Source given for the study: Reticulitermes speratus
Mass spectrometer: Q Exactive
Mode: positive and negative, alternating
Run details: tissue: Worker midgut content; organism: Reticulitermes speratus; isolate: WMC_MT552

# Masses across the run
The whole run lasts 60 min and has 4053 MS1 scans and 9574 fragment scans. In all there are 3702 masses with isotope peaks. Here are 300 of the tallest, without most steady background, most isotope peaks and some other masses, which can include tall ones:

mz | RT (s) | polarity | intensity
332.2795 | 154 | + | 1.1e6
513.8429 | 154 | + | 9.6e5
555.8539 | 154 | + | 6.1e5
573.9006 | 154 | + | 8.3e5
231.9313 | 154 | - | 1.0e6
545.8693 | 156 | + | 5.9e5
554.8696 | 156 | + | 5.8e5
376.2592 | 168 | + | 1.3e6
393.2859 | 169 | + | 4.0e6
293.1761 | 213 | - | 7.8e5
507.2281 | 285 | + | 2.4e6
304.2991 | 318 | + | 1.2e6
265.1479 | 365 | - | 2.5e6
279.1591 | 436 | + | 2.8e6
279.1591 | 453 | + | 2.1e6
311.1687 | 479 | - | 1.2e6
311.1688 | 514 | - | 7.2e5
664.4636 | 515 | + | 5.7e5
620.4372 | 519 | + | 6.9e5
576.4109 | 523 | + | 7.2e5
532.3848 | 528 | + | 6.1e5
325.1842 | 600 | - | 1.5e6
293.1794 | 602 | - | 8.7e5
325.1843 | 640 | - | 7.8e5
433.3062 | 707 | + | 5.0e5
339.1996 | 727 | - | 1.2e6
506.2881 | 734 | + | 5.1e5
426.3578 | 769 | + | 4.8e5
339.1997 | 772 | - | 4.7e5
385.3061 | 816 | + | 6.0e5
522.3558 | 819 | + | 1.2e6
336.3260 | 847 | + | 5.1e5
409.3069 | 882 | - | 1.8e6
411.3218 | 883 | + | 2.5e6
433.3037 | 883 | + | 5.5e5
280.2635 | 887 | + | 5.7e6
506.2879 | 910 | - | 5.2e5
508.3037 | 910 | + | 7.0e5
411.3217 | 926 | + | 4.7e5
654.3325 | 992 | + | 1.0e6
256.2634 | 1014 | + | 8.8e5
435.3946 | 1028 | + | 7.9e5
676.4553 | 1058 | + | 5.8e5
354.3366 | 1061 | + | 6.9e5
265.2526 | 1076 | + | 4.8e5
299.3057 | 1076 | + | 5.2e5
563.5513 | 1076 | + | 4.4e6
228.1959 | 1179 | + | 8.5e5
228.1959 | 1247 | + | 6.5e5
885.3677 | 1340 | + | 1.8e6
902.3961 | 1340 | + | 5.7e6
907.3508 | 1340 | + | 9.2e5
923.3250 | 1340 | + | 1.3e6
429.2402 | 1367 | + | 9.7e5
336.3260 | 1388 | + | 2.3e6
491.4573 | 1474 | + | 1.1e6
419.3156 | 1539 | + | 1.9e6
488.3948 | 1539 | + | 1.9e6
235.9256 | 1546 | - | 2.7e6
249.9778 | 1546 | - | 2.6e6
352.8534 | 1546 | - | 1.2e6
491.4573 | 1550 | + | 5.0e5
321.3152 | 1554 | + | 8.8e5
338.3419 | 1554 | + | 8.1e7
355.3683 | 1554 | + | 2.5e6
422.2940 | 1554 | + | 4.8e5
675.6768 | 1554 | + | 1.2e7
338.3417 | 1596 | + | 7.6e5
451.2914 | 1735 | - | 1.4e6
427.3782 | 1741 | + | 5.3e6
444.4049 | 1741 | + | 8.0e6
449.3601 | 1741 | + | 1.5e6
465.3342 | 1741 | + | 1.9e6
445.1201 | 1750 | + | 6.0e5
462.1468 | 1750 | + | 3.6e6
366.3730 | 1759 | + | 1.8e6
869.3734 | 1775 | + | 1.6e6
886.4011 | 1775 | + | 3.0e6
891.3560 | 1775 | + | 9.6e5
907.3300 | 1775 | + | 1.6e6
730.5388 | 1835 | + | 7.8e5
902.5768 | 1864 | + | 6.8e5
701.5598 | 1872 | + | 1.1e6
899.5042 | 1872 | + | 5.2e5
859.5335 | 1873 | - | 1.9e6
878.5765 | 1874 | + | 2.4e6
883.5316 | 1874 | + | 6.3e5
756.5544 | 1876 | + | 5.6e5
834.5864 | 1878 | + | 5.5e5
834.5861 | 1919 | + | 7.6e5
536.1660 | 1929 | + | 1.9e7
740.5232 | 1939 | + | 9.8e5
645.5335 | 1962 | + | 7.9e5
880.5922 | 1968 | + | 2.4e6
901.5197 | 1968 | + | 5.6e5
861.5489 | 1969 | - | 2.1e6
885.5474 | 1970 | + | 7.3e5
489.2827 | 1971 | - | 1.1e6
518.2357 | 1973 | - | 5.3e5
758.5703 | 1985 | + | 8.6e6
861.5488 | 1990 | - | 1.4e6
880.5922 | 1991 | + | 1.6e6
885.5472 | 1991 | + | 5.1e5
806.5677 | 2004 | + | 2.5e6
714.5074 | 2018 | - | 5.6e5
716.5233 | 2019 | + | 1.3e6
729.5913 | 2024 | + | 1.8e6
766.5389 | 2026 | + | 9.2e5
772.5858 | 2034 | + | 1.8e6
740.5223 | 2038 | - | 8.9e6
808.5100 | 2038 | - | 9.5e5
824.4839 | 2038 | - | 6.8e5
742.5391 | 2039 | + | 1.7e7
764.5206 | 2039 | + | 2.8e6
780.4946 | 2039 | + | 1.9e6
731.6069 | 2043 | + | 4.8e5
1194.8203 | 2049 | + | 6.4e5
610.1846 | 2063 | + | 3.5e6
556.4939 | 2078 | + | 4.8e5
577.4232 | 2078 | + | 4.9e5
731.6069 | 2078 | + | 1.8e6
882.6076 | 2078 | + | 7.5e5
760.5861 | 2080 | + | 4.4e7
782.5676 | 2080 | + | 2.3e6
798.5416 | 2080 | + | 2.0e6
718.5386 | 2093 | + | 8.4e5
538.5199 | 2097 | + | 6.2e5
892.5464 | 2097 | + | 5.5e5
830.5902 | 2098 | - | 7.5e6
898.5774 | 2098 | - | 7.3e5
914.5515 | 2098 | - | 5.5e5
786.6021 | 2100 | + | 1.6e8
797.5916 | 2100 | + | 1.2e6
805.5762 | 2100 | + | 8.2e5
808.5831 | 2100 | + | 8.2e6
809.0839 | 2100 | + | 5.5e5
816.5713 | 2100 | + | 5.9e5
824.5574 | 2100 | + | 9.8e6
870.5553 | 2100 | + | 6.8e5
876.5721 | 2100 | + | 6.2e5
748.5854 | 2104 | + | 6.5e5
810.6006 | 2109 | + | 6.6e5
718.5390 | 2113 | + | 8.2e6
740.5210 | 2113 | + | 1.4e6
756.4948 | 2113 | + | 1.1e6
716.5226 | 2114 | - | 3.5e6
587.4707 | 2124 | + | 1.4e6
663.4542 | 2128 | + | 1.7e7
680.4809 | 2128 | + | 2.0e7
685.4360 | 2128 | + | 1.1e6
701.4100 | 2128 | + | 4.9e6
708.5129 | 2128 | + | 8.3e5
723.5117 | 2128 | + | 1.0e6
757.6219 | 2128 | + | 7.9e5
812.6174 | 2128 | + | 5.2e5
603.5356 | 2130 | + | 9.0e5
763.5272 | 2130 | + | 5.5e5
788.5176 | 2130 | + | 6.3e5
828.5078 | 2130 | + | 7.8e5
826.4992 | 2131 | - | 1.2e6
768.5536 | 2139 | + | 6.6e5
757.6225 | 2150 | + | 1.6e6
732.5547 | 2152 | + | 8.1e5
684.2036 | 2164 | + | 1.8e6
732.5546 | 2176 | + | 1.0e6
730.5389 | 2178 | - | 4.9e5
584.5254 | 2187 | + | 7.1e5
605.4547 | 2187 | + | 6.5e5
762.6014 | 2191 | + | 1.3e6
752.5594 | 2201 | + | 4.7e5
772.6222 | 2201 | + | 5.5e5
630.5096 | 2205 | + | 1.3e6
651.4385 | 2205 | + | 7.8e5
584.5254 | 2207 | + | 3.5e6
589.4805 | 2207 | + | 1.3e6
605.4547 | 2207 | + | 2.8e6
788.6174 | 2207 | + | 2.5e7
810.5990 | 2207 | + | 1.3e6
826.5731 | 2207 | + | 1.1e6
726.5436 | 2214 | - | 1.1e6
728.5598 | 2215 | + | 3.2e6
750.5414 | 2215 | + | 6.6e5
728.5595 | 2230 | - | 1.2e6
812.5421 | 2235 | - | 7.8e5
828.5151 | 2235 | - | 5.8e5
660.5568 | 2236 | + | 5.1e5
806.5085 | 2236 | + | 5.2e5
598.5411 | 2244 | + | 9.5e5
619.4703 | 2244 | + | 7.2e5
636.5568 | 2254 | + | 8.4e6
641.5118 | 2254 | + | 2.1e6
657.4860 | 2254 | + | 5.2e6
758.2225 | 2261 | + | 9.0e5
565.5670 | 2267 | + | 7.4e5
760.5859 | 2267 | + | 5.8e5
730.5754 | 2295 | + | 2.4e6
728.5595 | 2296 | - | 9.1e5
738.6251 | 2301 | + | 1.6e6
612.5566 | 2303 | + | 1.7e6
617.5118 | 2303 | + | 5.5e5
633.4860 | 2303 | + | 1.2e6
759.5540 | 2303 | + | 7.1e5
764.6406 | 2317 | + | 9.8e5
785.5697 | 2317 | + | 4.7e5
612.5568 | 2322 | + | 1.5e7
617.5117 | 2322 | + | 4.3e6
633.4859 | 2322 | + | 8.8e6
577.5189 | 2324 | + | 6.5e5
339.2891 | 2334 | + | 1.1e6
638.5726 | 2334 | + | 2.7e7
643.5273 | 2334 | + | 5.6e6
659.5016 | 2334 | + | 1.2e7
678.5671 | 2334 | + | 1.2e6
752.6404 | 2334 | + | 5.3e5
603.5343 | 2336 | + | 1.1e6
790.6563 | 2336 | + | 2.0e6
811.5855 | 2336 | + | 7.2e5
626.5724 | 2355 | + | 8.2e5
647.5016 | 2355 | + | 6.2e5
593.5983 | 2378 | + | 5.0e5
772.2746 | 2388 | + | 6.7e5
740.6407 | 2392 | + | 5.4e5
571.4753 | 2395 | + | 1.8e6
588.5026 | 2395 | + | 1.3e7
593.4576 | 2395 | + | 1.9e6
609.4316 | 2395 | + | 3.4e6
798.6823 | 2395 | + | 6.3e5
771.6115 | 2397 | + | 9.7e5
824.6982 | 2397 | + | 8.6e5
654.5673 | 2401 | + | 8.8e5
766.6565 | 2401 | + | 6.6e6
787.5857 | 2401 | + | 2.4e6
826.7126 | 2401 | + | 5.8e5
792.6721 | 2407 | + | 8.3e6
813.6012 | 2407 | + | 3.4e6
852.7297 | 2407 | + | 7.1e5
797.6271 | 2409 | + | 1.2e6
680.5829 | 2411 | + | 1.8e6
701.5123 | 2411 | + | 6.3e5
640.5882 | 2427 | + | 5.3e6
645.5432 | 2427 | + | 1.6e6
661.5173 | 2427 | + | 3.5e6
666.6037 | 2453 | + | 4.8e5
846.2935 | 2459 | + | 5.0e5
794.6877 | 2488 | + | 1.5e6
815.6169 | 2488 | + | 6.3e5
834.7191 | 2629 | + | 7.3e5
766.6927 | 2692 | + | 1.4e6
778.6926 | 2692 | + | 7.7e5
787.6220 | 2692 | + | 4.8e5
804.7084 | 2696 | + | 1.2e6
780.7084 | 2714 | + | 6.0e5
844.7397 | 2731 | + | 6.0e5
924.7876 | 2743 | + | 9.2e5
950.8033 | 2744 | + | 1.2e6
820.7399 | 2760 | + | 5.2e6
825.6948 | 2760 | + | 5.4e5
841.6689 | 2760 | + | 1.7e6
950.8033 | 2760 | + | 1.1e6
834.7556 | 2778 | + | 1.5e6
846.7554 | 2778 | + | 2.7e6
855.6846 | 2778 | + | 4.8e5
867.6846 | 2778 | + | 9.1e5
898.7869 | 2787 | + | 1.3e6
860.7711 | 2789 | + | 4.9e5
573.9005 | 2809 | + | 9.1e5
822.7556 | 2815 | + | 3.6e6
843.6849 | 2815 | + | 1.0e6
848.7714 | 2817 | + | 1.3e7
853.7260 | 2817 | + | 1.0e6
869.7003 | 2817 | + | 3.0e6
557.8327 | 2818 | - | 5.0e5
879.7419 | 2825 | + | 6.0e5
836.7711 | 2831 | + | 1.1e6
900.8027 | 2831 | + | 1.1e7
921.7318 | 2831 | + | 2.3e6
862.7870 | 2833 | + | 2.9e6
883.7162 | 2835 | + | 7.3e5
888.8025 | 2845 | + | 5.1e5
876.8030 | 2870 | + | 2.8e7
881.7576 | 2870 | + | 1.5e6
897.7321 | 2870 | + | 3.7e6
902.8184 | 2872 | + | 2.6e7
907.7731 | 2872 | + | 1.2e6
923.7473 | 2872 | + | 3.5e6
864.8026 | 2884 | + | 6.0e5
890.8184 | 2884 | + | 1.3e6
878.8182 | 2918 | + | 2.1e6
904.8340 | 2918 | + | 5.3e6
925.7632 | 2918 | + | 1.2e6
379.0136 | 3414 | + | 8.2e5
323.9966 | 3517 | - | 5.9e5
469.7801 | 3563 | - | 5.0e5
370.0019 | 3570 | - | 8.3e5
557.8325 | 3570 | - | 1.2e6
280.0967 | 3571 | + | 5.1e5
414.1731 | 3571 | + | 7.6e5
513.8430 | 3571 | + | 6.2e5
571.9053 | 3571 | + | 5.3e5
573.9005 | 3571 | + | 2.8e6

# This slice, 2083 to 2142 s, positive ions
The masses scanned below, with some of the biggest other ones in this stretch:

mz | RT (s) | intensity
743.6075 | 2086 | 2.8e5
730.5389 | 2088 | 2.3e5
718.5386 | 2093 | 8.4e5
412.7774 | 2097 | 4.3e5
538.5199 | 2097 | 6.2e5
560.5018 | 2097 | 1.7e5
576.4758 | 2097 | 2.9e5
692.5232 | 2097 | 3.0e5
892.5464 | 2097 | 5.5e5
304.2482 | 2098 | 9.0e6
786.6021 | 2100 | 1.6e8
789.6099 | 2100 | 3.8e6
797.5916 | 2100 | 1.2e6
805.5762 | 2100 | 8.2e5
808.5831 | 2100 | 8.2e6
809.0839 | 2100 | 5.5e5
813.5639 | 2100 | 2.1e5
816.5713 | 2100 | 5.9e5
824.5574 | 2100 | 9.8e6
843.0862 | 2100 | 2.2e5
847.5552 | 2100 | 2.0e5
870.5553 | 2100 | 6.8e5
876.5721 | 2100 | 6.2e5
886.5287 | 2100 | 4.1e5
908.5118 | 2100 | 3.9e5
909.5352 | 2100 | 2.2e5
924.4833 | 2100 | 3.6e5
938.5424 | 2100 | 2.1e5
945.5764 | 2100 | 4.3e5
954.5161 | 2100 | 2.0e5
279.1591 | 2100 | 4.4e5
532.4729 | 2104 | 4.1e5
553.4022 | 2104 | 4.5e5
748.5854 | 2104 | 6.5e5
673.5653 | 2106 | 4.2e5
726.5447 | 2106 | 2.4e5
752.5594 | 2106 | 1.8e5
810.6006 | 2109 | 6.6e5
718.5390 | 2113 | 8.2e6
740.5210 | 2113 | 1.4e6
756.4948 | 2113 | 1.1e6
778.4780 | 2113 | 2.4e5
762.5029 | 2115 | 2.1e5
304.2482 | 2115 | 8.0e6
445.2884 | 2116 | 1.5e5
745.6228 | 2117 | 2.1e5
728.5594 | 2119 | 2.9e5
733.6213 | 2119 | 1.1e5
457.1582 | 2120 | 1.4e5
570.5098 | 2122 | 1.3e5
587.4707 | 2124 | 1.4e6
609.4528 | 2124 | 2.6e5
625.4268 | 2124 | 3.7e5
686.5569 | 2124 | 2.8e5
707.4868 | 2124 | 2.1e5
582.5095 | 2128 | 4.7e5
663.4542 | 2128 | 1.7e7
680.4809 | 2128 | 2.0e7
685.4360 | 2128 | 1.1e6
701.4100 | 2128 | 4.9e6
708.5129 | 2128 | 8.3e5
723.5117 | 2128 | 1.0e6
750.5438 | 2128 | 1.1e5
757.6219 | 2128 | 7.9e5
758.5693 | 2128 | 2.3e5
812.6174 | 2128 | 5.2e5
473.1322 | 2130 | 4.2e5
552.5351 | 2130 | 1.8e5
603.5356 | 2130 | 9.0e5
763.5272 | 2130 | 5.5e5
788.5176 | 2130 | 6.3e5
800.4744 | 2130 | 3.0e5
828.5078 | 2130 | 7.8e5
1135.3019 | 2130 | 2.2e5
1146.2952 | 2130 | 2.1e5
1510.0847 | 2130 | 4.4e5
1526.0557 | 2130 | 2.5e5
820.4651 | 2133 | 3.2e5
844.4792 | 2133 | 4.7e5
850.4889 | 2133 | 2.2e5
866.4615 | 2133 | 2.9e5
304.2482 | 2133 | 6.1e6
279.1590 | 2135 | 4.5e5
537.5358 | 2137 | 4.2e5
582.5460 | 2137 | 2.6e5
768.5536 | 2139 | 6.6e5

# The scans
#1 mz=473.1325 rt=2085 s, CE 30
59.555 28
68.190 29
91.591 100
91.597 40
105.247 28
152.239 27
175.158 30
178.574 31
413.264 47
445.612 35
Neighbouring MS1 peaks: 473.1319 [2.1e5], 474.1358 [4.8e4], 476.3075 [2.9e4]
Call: The ion is C21H26KN2O8+. Another ion of the same compound would help confirm this. Much of the strong signal is not assigned to this ion.

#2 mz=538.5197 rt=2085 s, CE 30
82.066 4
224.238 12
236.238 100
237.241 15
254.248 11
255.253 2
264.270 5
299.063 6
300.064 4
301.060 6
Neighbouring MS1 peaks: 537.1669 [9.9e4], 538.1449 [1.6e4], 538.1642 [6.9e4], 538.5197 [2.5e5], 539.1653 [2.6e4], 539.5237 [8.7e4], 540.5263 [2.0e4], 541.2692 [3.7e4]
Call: A weak lead: Cer 34:1;O2, C34H67NO3, [M+H]+. Estimated probability 0.69.
Peak assignments:
  264.270 = C18H34N+
  254.248 = C16H32NO+
  236.238 = C16H30N+
  224.238 = C15H30N+

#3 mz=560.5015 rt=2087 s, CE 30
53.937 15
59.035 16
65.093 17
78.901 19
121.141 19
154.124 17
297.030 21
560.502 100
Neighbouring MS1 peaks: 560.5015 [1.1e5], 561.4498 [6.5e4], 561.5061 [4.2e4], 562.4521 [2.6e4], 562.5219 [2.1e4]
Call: Comes out with scan 2, and together they fit one molecule, C34H67NO3, as [M+H]+ there and [M+Na]+ here. The ion is then C34H67NNaO3+.

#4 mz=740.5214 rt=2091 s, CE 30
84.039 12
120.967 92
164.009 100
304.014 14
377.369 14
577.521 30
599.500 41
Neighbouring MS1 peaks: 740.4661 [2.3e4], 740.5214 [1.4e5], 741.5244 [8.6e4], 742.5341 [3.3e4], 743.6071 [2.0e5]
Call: Likely formula C39H76NO8P ([M+Na]+, ion C39H76NNaO8P+).

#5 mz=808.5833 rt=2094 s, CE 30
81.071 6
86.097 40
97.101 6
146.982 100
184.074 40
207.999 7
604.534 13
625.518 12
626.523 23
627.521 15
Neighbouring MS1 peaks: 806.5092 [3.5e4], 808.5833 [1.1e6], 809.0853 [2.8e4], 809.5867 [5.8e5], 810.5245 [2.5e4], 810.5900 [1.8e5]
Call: Ion formula probably C44H84NNaO8P+. Estimated probability 0.53.
Peak assignments:
  207.999 = C3H8NNaO6P+
  146.982 = C2H5NaO4P+
  97.101 = C7H13+
  86.097 = C5H12N+
  81.071 = C6H9+

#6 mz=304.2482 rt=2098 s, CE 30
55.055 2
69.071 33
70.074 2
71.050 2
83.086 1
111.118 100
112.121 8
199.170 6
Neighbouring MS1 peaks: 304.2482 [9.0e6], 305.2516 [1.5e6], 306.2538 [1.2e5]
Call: [M+NH4]+ of C16H30O4, probably 2,2,4-Trimethyl-1,3-pentadienol diisobutyrate, CC(C)C(=O)OCC(C)(C)C(OC(=O)C(C)C)C(C)C. Estimated probability 0.87. Likely class: Carboxylic acids and derivatives.
Candidates for C16H30O4 [M+NH4]+, with the chance of each:
  2,2,4-Trimethyl-1,3-pentadienol diisobutyrate, CC(C)C(=O)OCC(C)(C)C(OC(=O)C(C)C)C(C)C 87%
  (3-butanoyloxy-2,2,4-trimethylpentyl) butanoate, CCCC(=O)OCC(C)(C)C(OC(=O)CCC)C(C)C 4%
  none of these 9%
Peak assignments:
  199.170 = C12H23O2+
  111.118 = C8H15+
  69.071 = C5H9+

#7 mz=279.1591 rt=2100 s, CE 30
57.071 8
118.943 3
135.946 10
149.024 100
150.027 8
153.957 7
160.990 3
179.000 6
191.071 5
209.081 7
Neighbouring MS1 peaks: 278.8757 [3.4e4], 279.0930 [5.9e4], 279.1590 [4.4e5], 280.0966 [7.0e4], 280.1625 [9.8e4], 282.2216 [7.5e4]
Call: Likely formula C16H22O4 ([M+H]+, ion C16H23O4+). This scan alone may not settle the call. Estimated probability 0.93.
Peak assignments:
  209.081 = C11H13O4+ (C5H10 lost)
  191.071 = C11H11O3+ (C5H12O lost)
  149.024 = C8H5O3+
  57.071 = C4H9+

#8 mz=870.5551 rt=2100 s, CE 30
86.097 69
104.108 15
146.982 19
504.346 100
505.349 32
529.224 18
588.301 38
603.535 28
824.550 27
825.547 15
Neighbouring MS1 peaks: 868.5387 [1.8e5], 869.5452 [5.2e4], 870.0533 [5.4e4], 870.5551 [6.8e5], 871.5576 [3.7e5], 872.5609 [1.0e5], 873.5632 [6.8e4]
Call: No confident formula. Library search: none.

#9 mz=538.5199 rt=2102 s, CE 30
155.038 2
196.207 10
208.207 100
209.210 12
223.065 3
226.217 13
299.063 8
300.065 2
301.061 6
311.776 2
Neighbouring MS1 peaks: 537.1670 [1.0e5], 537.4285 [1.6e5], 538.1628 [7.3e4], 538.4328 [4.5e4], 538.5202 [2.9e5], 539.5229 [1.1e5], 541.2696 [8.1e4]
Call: Candidate ion formulas, none certain: C34H68NO3+, score 0.89. If right, neutral C34H67NO3, [M+H]+. Under C34H68NO3+: peaks explained: 226.217 C14H28NO+, 208.207 C14H26N+, 196.207 C13H26N+. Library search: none.

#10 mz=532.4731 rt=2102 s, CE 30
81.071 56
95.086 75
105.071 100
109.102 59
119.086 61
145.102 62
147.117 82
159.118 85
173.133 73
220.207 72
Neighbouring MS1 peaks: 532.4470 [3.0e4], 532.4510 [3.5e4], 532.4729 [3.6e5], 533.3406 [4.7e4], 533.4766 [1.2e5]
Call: Ion formula probably C34H62NO3+. Estimated probability 0.53.
Peak assignments:
  220.207 = C15H26N+
  173.133 = C13H17+
  159.118 = C12H15+
  147.117 = C11H15+
  145.102 = C11H13+
  119.086 = C9H11+
  109.102 = C8H13+
  105.071 = C8H9+
  95.086 = C7H11+
  81.071 = C6H9+

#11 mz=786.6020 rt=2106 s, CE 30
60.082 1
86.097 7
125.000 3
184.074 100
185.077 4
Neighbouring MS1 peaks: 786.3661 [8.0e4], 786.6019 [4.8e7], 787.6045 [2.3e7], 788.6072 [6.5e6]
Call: This mass peaks at the same time as that of scan 5, and together they fit one molecule, C44H84NO8P, as [M+Na]+ there and [M+H]+ here. Fragments are those of a phosphatidylcholine. Mass fits PC 36:2, C44H84NO8P, as [M+H]+.
Peak assignments:
  184.074 = C5H15NO4P+
  86.097 = C5H12N+

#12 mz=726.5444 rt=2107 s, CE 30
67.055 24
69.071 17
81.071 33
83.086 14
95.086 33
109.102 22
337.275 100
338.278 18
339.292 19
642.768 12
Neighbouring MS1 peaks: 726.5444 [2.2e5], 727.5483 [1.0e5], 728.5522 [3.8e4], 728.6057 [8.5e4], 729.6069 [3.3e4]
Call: The ion is C41H77NO7P+. Estimated probability 0.92. Likely class: Glycerophospholipids. This scan alone may not settle the call.
Peak assignments:
  339.292 = C24H37N+•
  337.275 = C21H37O3+
  109.102 = C8H13+
  95.086 = C7H11+
  83.086 = C6H11+
  81.071 = C6H9+
  69.071 = C5H9+
  67.055 = C5H7+

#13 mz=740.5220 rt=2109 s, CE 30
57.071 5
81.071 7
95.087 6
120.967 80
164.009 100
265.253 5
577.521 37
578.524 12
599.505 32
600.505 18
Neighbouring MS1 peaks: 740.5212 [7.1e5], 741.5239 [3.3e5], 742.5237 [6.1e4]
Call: Likely formula C39H76NO8P ([M+Na]+, ion C39H76NNaO8P+). Estimated probability 0.87. Likely class: Glycerophospholipids.
Peak assignments:
  577.521 = C37H69O4+
  265.253 = C18H33O+
  164.009 = C2H8NNaO4P+
  95.087 = C7H11+
  81.071 = C6H9+
  57.071 = C4H9+

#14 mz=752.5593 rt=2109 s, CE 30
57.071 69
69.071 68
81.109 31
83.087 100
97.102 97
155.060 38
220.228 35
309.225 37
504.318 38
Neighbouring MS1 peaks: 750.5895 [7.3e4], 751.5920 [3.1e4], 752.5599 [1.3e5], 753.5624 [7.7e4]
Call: Ion formula probably C43H79NO7P+. This scan alone may not settle the call. Estimated probability 0.75.
Peak assignments:
  97.102 = C7H13+
  83.087 = C6H11+
  69.071 = C5H9+
  57.071 = C4H9+

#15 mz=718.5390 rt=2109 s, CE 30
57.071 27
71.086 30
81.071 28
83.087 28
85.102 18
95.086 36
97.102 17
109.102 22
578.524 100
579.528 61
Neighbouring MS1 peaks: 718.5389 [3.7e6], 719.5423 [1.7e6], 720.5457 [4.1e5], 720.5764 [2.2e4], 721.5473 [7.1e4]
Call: This mass peaks at the same time as that of scan 4, and the two masses fit one molecule, C39H76NO8P, as [M+Na]+ there and [M+H]+ here. So this ion is probably C39H77NO8P+.
Peak assignments:
  109.102 = C8H13+
  97.102 = C7H13+
  95.086 = C7H11+
  85.102 = C6H13+
  83.087 = C6H11+
  81.071 = C6H9+
  71.086 = C5H11+
  57.071 = C4H9+

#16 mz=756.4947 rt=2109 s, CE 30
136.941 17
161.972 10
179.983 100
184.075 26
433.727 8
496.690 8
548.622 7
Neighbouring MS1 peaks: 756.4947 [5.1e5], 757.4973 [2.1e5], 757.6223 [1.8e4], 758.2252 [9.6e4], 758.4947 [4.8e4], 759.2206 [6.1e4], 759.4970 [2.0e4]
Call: This mass peaks at the same time as that of scan 4, and together they fit one molecule, C39H76NO8P, as [M+Na]+ there and [M+K]+ here. [M+K]+ of PE 34:1, C39H76NO8P. Another ion of the same compound would help confirm this. Estimated probability 0.92.
Peak assignments:
  179.983 = C2H8KNO4P+
  161.972 = C2H6KNO3P+

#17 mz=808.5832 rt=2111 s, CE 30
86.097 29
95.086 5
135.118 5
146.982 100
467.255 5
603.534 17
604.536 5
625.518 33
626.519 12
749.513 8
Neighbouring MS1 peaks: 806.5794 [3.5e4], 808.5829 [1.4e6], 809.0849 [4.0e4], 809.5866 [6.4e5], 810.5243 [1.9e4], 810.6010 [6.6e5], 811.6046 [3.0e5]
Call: Elutes with scan 11, and the two masses fit one molecule, C44H84NO8P, as [M+H]+ there and [M+Na]+ here. The ion is then C44H84NNaO8P+.
Peak assignments:
  749.513 = C41H75NaO8P+ (C3H9N lost)
  603.534 = C37H72NaO4+
  467.255 = C23H41NaO6P+
  146.982 = C2H5NaO4P+
  135.118 = C10H15+
  95.086 = C7H11+
  86.097 = C5H12N+

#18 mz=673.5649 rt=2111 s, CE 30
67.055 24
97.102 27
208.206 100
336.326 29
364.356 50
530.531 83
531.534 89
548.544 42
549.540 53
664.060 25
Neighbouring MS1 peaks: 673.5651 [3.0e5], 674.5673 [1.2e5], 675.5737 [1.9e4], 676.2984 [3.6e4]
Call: Likely formula C38H77N2O5P ([M+H]+, ion C38H78N2O5P+). This scan alone may not settle the call. Estimated probability 0.78.
Candidates for C38H77N2O5P [M+H]+, with the chance of each:
  CCCCCCCCCCCC=CC(O)C(COP(=O)(O)CCN)NC(=O)CCCCCCCCCCCCCCCCCCC (in silico) 11%
  none of these 89%
Peak assignments:
  530.531 = C36H68NO+
  208.206 = C14H26N+
  97.102 = C7H13+
  67.055 = C5H7+

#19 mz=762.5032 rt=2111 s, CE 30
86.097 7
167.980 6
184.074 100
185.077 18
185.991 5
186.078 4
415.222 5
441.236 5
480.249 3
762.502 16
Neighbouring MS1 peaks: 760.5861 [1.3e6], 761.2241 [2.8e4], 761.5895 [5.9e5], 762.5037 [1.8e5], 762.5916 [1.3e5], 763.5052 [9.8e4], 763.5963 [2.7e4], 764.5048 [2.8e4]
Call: Elutes with scan 16, and the two masses fit one molecule, C39H76NO8P, as [M+K]+ there and [M+2Na-H]+ here. Going by this scan only: Ion formula probably C41H74NNaO8P+. This scan alone may not settle the call. Estimated probability 0.76.
Peak assignments:
  762.502 = precursor
  86.097 = C5H12N+

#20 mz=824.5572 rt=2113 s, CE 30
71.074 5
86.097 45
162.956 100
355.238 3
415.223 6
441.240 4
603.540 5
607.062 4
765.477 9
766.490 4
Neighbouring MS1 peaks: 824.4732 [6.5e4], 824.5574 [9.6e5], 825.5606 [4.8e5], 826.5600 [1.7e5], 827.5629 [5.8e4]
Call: Appears at about the same time as scan 11, and the two masses fit one molecule, C44H84NO8P, as [M+H]+ there and [M+K]+ here. A weak lead: PC 36:2, C44H84NO8P, [M+K]+. Another ion of the same compound would help confirm this. Estimated probability 0.53.
Peak assignments:
  162.956 = C2H5KO4P+
  86.097 = C5H12N+

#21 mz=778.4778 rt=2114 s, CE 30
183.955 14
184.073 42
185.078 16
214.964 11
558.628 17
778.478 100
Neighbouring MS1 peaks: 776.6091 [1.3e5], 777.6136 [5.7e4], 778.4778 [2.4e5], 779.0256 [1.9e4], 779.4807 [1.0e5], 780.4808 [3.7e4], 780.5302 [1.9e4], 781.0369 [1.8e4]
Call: Ion formula probably C39H75KNNaO8P+. Another ion of the same compound would help confirm this. Estimated probability 0.63.

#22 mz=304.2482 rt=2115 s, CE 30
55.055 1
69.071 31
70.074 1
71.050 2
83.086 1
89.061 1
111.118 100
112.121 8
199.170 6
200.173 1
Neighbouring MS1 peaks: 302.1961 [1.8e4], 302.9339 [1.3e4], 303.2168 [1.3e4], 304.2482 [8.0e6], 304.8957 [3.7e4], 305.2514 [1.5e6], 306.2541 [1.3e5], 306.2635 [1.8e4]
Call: [M+NH4]+ of C16H30O4, probably 2,2,4-Trimethyl-1,3-pentadienol diisobutyrate, CC(C)C(=O)OCC(C)(C)C(OC(=O)C(C)C)C(C)C. Estimated probability 0.87.
Candidates for C16H30O4 [M+NH4]+, with the chance of each:
  2,2,4-Trimethyl-1,3-pentadienol diisobutyrate, CC(C)C(=O)OCC(C)(C)C(OC(=O)C(C)C)C(C)C 87%
  (3-butanoyloxy-2,2,4-trimethylpentyl) butanoate, CCCC(=O)OCC(C)(C)C(OC(=O)CCC)C(C)C 4%
  none of these 9%
Peak assignments:
  199.170 = C12H23O2+
  111.118 = C8H15+
  69.071 = C5H9+

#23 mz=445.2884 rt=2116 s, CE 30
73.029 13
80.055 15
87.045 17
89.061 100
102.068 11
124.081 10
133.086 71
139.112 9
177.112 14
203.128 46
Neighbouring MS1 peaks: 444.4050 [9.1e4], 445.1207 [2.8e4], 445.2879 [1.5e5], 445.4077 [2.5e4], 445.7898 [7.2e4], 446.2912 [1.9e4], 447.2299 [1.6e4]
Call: No confident formula. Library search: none.

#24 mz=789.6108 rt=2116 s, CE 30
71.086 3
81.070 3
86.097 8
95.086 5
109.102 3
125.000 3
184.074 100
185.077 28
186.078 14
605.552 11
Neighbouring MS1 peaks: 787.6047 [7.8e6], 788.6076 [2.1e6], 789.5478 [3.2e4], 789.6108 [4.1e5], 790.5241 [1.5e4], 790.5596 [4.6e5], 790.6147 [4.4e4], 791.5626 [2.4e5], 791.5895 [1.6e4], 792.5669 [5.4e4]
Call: A weak lead: PE 38:2, C43H82NO8P, [M+NH4]+. Another ion of the same compound would help confirm this. Estimated probability 0.55.
Peak assignments:
  605.552 = C39H73O4+
  184.074 = C5H15NO4P+
  95.086 = C7H11+
  86.097 = C5H12N+

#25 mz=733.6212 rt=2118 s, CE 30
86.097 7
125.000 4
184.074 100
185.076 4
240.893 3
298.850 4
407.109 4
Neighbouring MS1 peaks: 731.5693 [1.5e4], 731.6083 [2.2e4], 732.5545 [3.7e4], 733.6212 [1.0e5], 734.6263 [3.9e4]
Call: sphingomyelin; SM 36:0;O2; C41H85N2O6P; [M+H]+.
Peak assignments:
  184.074 = C5H15NO4P+
  125.000 = C2H6O4P+
  86.097 = C5H12N+

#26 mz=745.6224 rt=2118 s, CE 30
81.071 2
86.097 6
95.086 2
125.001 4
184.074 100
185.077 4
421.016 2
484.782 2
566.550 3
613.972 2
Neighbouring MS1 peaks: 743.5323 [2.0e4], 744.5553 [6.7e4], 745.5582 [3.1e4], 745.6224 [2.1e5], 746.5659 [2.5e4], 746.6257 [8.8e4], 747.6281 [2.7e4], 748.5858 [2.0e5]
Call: Level 3: SM 37:1;O2 | C42H85N2O6P | [M+H]+.
Peak assignments:
  184.074 = C5H15NO4P+
  125.001 = C2H6O4P+
  86.097 = C5H12N+

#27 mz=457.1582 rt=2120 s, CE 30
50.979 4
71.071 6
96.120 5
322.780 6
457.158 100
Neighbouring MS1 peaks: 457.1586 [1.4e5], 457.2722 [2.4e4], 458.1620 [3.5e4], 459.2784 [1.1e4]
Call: The ion is C21H26N2NaO8+. Another ion of the same compound would help confirm this.

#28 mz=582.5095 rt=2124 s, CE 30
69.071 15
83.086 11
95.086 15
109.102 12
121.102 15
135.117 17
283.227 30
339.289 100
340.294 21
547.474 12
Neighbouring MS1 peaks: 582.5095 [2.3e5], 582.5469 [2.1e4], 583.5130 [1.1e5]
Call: Lipid: DG 14:1_18:1 (C35H64O5, [M+NH4]+).
Peak assignments:
  547.474 = C35H63O4+ (H2O + NH3 lost)
  339.289 = C21H39O3+
  135.117 = C10H15+
  121.102 = C9H13+
  109.102 = C8H13+
  95.086 = C7H11+
  83.086 = C6H11+
  69.071 = C5H9+

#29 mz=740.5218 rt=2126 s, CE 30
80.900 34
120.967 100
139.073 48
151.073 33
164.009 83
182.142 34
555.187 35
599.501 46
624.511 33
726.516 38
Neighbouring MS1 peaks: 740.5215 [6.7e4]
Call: This mass peaks at the same time as that of scan 16, and the two masses fit one molecule, C39H76NO8P, as [M+K]+ there and [M+Na]+ here. Going by this scan only: Ion formula probably C41H75NO8P+. Another ion of the same compound would help confirm this. Much of the strong signal is not assigned to this ion.

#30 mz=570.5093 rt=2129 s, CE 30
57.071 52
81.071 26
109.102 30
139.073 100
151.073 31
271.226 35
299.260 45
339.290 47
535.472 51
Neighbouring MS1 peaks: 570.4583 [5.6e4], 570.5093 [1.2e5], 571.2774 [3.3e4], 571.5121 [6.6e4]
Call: Fragments are those of a diacylglycerol. Mass fits DG 31:1, C34H64O5, as [M+NH4]+.
Peak assignments:
  535.472 = C34H63O4+ (H2O + NH3 lost)
  339.290 = C21H39O3+
  109.102 = C8H13+
  81.071 = C6H9+
  57.071 = C4H9+

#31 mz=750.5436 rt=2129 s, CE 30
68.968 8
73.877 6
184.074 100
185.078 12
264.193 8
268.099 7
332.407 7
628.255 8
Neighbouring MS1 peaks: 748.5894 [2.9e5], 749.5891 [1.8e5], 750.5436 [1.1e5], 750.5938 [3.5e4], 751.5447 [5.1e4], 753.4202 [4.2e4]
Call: Ion formula probably C43H77NO7P+. Estimated probability 0.81.
Peak assignments:
  184.074 = C5H15NO4P+

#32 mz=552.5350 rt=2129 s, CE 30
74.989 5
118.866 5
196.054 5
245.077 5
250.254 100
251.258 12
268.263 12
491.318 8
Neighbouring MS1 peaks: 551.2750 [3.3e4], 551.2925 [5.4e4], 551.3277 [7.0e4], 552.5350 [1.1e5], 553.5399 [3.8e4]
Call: Likely formula C35H69NO3 ([M+H]+, ion C35H70NO3+). Estimated probability 0.93. Likely class: Sphingolipids.
Peak assignments:
  250.254 = C17H32N+

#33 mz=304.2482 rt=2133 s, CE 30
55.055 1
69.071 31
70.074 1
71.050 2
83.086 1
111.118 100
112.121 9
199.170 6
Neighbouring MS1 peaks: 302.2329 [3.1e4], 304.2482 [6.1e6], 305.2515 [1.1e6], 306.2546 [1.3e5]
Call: [M+NH4]+ of C16H30O4, probably 2,2,4-Trimethyl-1,3-pentadienol diisobutyrate, CC(C)C(=O)OCC(C)(C)C(OC(=O)C(C)C)C(C)C. Estimated probability 0.87. Likely class: Carboxylic acids and derivatives.
Candidates for C16H30O4 [M+NH4]+, with the chance of each:
  2,2,4-Trimethyl-1,3-pentadienol diisobutyrate, CC(C)C(=O)OCC(C)(C)C(OC(=O)C(C)C)C(C)C 87%
  (3-butanoyloxy-2,2,4-trimethylpentyl) butanoate, CCCC(=O)OCC(C)(C)C(OC(=O)CCC)C(C)C 4%
  none of these 9%
Peak assignments:
  199.170 = C12H23O2+
  111.118 = C8H15+
  69.071 = C5H9+

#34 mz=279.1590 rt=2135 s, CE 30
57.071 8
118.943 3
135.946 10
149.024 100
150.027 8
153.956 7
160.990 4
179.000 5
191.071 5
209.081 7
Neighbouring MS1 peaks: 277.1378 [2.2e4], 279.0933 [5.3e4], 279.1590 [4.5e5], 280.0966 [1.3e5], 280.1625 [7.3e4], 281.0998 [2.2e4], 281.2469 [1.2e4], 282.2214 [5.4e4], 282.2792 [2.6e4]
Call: Likely formula C16H22O4 ([M+H]+, ion C16H23O4+). Estimated probability 0.93. Likely class: Benzene and substituted derivatives. This scan alone may not settle the call.
Peak assignments:
  209.081 = C11H13O4+ (C5H10 lost)
  191.071 = C11H11O3+ (C5H12O lost)
  149.024 = C8H5O3+
  57.071 = C4H9+

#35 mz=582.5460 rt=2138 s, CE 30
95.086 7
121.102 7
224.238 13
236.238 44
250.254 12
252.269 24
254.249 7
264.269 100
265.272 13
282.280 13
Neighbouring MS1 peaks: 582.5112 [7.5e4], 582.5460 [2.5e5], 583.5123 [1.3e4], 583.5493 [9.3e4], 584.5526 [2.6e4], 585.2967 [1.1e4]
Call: The ion is C36H72NO4+. Estimated probability 0.98. Likely class: Sphingolipids.
Peak assignments:
  282.280 = C18H36NO+
  264.269 = C18H34N+
  254.249 = C16H32NO+
  252.269 = C17H34N+
  250.254 = C17H32N+
  236.238 = C16H30N+
  224.238 = C15H30N+
  121.102 = C9H13+
  95.086 = C7H11+

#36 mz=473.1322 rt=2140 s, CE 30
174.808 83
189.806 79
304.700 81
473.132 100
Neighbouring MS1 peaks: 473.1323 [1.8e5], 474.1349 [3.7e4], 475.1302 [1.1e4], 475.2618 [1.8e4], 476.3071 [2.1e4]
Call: Ion formula probably C21H26KN2O8+. Another ion of the same compound would help confirm this. Much of the strong signal is not assigned to this ion.

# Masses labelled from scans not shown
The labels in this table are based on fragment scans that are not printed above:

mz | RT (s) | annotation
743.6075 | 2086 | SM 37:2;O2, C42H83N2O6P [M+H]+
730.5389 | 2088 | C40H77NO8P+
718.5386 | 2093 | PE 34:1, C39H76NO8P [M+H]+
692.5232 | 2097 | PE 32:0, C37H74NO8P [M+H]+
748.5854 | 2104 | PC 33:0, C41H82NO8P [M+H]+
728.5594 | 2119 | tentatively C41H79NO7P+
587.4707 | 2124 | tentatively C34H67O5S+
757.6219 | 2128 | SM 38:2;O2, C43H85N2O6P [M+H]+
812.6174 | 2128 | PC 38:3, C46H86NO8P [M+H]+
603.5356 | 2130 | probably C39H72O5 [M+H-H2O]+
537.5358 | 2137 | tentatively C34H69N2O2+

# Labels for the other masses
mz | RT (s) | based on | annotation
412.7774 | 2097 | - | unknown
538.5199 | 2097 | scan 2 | tentatively Cer 34:1;O2, C34H67NO3 [M+H]+
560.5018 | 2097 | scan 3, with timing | probably [M+Na]+ of the molecule that gives 538.5199 (tentatively Cer 34:1;O2)
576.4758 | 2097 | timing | probably [M+K]+ of the molecule that gives 538.5199 (tentatively Cer 34:1;O2)
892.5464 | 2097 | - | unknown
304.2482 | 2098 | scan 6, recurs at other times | likely 2,2,4-Trimethyl-1,3-pentadienol diisobutyrate, C16H30O4 [M+NH4]+, usually a lab contaminant (perhaps background, or a peak's tail)
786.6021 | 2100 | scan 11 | PC 36:2, C44H84NO8P [M+H]+
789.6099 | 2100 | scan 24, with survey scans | probably an isotope peak of 786.6021, and not the ion that its scan alone suggests
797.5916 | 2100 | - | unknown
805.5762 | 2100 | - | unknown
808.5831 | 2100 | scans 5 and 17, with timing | probably [M+Na]+ of the molecule that gives 786.6021 (PC 36:2)
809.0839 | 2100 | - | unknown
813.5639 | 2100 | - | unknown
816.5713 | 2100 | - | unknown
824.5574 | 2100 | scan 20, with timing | probably [M+K]+ of the molecule that gives 786.6021 (PC 36:2)
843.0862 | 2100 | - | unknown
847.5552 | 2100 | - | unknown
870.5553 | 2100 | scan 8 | unknown
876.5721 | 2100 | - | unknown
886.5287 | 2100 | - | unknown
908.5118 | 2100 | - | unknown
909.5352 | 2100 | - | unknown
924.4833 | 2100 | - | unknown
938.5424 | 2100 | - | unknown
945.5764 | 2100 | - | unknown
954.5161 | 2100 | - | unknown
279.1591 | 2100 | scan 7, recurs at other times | probably C16H22O4 [M+H]+ (perhaps background, or a peak's tail)
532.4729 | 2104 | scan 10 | tentatively C34H62NO3+
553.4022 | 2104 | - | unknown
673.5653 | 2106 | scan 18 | probably C38H77N2O5P [M+H]+
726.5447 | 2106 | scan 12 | probably C41H77NO7P+
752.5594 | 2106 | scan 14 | tentatively C43H79NO7P+
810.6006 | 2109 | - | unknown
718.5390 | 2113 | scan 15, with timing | probably [M+H]+ of the molecule that gives 756.4948 (likely PE 34:1)
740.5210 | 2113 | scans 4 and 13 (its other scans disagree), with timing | probably [M+Na]+ of the molecule that gives 756.4948 (likely PE 34:1)
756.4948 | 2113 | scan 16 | likely PE 34:1, C39H76NO8P [M+K]+
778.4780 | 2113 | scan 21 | tentatively C39H75KNNaO8P+
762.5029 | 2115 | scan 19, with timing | tentatively C41H74NNaO8P+, though it may just be [M+2Na-H]+ of the molecule that gives 756.4948 (likely PE 34:1)
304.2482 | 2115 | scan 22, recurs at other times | likely 2,2,4-Trimethyl-1,3-pentadienol diisobutyrate, C16H30O4 [M+NH4]+, usually a lab contaminant (perhaps background, or a peak's tail)
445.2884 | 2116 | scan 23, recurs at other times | unknown (perhaps background, or a peak's tail)
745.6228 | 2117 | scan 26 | SM 37:1;O2, C42H85N2O6P [M+H]+
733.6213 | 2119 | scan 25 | SM 36:0;O2, C41H85N2O6P [M+H]+
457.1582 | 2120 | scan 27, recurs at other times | probably C21H26N2NaO8+ (perhaps background, or a peak's tail)
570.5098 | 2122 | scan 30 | DG 31:1, C34H64O5 [M+NH4]+
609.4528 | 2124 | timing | probably [M+Na]+ of the molecule that gives 587.4707 (tentatively C34H66O5S)
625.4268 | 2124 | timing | probably [M+K]+ of the molecule that gives 587.4707 (tentatively C34H66O5S)
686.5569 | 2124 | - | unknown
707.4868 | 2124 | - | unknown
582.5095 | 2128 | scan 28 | DG 14:1_18:1, C35H64O5 [M+NH4]+
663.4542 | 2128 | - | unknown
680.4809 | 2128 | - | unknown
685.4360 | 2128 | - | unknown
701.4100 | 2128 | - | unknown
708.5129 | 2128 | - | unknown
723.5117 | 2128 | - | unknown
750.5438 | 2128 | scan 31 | tentatively C43H77NO7P+
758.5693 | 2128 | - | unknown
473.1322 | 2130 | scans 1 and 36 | probably C21H26KN2O8+ (the spectrum may be mixed)
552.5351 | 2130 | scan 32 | probably C35H69NO3 [M+H]+
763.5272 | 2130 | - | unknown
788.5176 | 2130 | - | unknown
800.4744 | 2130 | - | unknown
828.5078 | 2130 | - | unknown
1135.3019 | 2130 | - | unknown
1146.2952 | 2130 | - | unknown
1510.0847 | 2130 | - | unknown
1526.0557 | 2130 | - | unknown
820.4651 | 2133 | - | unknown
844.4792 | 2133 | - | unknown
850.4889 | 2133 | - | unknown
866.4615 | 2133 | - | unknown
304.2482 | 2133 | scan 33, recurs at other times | likely 2,2,4-Trimethyl-1,3-pentadienol diisobutyrate, C16H30O4 [M+NH4]+, usually a lab contaminant (perhaps background, or a peak's tail)
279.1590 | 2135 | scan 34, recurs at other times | probably C16H22O4 [M+H]+ (perhaps background, or a peak's tail)
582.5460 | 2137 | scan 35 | C36H72NO4+
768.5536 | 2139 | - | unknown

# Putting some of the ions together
- At 2097 s, 3 masses probably come from one molecule, tentatively Cer 34:1;O2 (C34H67NO3): 538.5199 [M+H]+, 560.5018 [M+Na]+ and 576.4758 [M+K]+.
- At 2100 s, 3 masses probably come from one molecule, PC 36:2 (C44H84NO8P): 786.6021 [M+H]+, 808.5831 [M+Na]+ and 824.5574 [M+K]+.
- At 2113 s, 3 masses probably come from one molecule, likely PE 34:1 (C39H76NO8P): 756.4948 [M+K]+, 718.5390 [M+H]+ and 740.5210 [M+Na]+.
- At 2124 s, 3 masses probably come from one molecule, C34H66O5S: 587.4707 [M+H]+, 609.4528 [M+Na]+ and 625.4268 [M+K]+.